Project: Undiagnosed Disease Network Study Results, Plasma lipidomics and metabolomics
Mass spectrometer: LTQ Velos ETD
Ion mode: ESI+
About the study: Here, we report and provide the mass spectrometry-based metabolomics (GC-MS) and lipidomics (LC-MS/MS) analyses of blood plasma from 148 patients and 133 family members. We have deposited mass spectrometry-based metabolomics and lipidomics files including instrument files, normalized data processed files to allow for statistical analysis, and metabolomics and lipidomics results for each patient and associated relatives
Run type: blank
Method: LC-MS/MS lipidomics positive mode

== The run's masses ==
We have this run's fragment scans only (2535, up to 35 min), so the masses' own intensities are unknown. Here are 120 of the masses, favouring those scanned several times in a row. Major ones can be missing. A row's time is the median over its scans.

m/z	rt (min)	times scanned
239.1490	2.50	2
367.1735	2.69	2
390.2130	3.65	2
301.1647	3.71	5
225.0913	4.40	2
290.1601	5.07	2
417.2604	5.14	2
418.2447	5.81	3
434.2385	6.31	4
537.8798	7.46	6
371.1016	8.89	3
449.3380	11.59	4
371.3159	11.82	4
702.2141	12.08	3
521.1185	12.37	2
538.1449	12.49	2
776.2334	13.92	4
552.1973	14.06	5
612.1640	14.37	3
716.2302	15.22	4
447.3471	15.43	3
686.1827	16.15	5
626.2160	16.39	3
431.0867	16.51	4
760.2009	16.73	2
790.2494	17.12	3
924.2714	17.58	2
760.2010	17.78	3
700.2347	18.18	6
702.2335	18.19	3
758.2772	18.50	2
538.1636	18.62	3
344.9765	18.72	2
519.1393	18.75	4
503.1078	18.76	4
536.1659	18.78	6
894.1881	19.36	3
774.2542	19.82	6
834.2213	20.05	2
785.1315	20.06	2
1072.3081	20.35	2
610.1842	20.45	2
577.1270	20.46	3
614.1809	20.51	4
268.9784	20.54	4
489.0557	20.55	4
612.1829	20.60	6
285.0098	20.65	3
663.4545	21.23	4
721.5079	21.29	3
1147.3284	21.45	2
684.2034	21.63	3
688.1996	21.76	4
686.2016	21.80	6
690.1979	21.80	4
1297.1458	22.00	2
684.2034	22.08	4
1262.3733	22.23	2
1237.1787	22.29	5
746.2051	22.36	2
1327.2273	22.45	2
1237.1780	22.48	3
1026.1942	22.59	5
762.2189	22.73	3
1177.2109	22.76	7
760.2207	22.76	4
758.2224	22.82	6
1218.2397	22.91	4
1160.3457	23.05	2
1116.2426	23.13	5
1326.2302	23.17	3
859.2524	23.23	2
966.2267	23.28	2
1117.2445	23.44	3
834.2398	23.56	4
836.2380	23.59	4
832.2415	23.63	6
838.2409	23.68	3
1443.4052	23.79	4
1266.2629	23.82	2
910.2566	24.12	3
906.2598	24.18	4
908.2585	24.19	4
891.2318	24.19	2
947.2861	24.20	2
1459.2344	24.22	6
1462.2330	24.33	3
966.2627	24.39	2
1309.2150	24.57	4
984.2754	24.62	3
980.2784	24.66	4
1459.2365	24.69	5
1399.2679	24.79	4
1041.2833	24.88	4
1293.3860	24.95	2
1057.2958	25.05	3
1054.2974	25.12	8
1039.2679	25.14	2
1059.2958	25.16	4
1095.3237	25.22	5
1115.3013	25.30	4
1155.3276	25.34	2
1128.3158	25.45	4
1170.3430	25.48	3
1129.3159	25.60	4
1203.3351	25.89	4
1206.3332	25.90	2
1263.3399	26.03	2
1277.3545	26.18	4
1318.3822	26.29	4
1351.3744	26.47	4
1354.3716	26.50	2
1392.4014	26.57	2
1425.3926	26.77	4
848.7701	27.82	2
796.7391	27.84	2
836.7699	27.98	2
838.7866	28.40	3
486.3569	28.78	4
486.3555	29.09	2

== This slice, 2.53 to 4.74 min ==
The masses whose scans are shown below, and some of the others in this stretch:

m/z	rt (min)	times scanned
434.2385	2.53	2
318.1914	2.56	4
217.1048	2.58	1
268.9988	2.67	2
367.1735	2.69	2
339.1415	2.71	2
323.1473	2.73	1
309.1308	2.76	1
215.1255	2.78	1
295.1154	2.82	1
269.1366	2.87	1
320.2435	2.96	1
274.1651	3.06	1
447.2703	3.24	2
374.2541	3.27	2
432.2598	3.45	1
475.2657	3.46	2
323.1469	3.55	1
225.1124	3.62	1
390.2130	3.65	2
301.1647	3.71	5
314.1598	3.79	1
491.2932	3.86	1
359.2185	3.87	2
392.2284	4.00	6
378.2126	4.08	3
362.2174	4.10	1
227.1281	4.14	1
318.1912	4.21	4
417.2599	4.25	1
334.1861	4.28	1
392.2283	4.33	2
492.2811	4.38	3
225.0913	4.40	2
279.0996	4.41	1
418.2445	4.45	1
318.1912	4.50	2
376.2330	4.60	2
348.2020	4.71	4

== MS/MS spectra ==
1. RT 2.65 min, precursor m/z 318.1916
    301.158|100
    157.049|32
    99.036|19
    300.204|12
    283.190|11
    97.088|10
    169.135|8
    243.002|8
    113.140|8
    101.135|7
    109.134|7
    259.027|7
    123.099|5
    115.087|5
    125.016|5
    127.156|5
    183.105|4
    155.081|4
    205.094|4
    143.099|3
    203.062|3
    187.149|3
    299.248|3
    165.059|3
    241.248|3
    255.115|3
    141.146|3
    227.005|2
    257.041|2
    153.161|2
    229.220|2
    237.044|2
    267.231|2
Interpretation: Ion formula C15H28NO6+; adduct and structure open. This scan alone may not settle the call.

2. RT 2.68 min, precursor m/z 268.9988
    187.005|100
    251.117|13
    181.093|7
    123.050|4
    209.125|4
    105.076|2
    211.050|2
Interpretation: Ion formula probably C10H7Cl2N4O+. This scan alone may not settle the call.

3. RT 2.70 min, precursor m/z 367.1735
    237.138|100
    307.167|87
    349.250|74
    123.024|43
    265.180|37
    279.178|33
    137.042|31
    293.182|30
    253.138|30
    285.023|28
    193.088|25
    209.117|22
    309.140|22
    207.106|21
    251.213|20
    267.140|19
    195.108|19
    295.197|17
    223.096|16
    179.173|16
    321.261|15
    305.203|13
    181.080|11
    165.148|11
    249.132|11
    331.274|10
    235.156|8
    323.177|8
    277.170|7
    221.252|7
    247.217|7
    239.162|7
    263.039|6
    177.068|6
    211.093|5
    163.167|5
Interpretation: Ion formula probably C17H28NaO7+. This scan alone may not settle the call.

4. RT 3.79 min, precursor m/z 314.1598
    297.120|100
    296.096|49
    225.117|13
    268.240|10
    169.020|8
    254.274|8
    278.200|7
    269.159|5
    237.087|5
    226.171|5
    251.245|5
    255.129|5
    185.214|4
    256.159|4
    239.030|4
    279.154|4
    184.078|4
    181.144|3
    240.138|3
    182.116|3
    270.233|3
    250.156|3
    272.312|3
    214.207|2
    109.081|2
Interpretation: Ion formula probably C15H24NO6+. This scan alone may not settle the call.

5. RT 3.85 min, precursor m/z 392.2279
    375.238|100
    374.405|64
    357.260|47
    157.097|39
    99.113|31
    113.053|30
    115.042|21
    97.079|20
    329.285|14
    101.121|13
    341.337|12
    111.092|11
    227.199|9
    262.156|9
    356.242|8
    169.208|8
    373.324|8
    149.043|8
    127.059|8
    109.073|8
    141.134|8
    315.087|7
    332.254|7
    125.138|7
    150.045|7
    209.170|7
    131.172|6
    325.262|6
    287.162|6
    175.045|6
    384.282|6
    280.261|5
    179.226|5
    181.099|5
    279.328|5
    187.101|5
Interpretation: Ion formula probably C18H34NO8+. This scan alone may not settle the call. Much of the strong signal is not assigned to this ion.

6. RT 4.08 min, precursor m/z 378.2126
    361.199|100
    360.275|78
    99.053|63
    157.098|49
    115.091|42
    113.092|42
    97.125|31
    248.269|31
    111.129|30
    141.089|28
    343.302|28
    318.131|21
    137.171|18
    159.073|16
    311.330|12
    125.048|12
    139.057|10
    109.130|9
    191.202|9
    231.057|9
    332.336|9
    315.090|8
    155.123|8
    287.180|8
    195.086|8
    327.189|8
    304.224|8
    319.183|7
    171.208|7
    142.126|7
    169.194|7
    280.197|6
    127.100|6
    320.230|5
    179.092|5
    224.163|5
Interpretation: Ion formula probably C17H32NO8+. This scan alone may not settle the call. Much of the strong signal is not assigned to this ion.

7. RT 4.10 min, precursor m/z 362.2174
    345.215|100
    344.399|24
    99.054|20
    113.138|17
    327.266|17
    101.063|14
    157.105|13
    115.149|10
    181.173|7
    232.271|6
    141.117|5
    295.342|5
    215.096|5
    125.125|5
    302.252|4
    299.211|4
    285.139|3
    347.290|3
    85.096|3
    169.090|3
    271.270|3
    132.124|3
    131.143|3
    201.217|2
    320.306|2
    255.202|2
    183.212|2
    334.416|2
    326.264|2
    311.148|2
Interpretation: Ion formula C17H32NO7+; adduct and structure open. This scan alone may not settle the call.

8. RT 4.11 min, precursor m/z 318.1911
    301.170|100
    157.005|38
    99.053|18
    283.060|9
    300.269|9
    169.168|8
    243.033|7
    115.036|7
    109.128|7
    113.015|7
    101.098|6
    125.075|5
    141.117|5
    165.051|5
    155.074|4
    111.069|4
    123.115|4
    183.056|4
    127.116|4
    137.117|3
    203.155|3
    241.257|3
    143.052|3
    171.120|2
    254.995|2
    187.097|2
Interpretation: Ion formula C15H28NO6+; adduct and structure open. This scan alone may not settle the call. Much of the strong signal is not assigned to this ion.

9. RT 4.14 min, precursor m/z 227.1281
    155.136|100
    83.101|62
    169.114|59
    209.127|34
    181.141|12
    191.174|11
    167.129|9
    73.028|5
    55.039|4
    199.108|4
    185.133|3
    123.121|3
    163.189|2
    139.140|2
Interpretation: Ion formula C12H19O4+; adduct and structure open. This scan alone may not settle the call. Much of the strong signal is not assigned to this ion.

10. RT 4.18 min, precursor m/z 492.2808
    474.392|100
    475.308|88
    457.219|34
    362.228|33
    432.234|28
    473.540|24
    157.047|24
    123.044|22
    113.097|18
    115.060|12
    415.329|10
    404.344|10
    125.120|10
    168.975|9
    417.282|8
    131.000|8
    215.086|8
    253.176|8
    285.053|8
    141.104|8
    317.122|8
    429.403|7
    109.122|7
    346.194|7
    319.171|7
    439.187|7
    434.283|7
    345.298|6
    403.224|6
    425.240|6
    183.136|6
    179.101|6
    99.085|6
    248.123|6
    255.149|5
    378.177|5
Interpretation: Ion formula C23H42NO10+; adduct and structure open. This scan alone may not settle the call.

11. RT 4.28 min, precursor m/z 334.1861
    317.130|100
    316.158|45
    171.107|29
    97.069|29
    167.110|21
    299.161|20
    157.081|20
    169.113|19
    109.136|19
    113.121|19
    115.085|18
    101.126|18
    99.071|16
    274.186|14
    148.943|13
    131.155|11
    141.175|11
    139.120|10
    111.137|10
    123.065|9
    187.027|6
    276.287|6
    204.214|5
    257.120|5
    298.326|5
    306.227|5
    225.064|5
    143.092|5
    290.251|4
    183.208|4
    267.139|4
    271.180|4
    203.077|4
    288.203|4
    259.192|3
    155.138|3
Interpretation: Ion formula C15H28NO7+; adduct and structure open. This scan alone may not settle the call. Much of the strong signal is not assigned to this ion.

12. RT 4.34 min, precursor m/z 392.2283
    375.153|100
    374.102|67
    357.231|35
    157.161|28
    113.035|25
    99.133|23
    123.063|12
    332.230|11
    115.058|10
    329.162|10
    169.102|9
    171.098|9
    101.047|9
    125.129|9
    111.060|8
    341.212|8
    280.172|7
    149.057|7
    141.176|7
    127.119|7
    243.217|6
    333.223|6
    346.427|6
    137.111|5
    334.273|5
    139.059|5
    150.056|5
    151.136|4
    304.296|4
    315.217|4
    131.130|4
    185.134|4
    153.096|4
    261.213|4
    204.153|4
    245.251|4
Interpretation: Ion formula probably C18H34NO8+. This scan alone may not settle the call. Much of the strong signal is not assigned to this ion.

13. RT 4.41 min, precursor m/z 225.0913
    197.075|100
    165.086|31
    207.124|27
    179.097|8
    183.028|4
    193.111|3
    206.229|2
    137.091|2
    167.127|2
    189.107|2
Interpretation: Ion formula probably C15H13O2+. This scan alone may not settle the call. Much of the strong signal is not assigned to this ion.

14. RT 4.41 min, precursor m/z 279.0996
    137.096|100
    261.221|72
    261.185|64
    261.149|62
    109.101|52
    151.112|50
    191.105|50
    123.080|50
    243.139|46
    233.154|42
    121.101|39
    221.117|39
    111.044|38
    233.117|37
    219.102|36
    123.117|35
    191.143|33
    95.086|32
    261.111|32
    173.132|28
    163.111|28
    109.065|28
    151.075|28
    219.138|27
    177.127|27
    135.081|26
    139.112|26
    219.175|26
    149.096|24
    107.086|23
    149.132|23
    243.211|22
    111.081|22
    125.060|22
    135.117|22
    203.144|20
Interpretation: By mass alone: 151.112 C10H15O+, 137.096 C9H13O+, 123.080 C8H11O+, 121.101 C9H13+, 109.101 C8H13+. No formula scored well. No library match.

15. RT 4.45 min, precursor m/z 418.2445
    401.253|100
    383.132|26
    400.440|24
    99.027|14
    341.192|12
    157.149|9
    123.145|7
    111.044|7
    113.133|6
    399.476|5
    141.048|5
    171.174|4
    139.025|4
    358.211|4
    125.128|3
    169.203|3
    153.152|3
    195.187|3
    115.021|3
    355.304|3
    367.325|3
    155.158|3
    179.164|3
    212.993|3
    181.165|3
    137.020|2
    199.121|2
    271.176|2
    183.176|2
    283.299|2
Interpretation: Ion formula probably C20H36NO8+. This scan alone may not settle the call. Much of the strong signal is not assigned to this ion.

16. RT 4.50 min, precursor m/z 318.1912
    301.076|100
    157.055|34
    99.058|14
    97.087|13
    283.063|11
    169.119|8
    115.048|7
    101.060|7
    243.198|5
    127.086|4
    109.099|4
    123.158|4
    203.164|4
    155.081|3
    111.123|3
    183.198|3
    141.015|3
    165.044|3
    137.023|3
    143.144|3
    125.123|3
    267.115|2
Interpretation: Ion formula C15H28NO6+; adduct and structure open. This scan alone may not settle the call. Much of the strong signal is not assigned to this ion.

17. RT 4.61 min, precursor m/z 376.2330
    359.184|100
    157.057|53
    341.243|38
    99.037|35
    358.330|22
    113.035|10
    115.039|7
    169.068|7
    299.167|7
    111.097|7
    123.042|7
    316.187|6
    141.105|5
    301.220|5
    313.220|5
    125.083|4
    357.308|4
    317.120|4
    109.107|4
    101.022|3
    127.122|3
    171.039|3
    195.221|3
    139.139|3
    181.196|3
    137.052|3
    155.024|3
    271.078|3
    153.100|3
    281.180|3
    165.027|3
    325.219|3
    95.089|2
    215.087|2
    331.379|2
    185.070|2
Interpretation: Ion formula probably C18H34NO7+. This scan alone may not settle the call. Much of the strong signal is not assigned to this ion.

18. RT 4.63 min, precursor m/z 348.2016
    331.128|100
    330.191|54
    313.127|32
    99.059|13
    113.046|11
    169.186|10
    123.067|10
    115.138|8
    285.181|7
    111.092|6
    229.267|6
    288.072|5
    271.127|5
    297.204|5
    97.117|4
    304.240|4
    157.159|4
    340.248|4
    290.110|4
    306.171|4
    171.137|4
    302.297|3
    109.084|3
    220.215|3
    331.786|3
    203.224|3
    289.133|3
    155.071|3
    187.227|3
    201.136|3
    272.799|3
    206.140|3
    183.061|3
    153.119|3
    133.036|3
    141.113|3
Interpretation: Mass differences fit H2O to 330.191. Ion formula probably C16H30NO7+. This scan alone may not settle the call.

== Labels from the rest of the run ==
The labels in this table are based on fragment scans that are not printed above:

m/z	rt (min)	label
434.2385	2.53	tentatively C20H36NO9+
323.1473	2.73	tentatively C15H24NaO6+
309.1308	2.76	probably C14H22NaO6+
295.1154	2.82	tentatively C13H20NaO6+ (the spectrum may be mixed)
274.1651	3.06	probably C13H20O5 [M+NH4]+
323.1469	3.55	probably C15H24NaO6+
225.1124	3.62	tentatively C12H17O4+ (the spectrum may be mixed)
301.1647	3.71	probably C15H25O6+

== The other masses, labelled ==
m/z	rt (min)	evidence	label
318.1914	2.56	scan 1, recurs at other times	probably C15H28NO6+ (perhaps background, or a peak's tail)
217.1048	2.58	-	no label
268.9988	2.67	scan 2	tentatively C10H7Cl2N4O+
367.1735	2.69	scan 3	tentatively C17H28NaO7+
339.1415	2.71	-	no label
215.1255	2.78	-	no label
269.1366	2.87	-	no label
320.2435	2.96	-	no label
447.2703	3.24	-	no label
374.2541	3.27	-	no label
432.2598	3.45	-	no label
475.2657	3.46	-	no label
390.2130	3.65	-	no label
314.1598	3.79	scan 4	tentatively C15H24NO6+
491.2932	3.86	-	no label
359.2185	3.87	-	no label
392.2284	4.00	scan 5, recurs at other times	tentatively C18H34NO8+ (the spectrum may be mixed) (perhaps background, or a peak's tail)
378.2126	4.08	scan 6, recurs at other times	tentatively C17H32NO8+ (the spectrum may be mixed) (perhaps background, or a peak's tail)
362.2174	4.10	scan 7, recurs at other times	probably C17H32NO7+ (perhaps background, or a peak's tail)
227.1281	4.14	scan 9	probably C12H19O4+ (the spectrum may be mixed)
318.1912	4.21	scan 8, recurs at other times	probably C15H28NO6+ (the spectrum may be mixed) (perhaps background, or a peak's tail)
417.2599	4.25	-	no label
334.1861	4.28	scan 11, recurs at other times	probably C15H28NO7+ (the spectrum may be mixed) (perhaps background, or a peak's tail)
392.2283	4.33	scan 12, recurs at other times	tentatively C18H34NO8+ (the spectrum may be mixed) (perhaps background, or a peak's tail)
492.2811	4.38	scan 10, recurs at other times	probably C23H42NO10+ (perhaps background, or a peak's tail)
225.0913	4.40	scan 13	tentatively C15H13O2+ (the spectrum may be mixed)
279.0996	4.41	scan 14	no label
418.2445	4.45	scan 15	tentatively C20H36NO8+ (the spectrum may be mixed)
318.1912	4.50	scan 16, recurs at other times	probably C15H28NO6+ (the spectrum may be mixed) (perhaps background, or a peak's tail)
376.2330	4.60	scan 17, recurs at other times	tentatively C18H34NO7+ (the spectrum may be mixed) (perhaps background, or a peak's tail)
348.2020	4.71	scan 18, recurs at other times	tentatively C16H30NO7+ (perhaps background, or a peak's tail)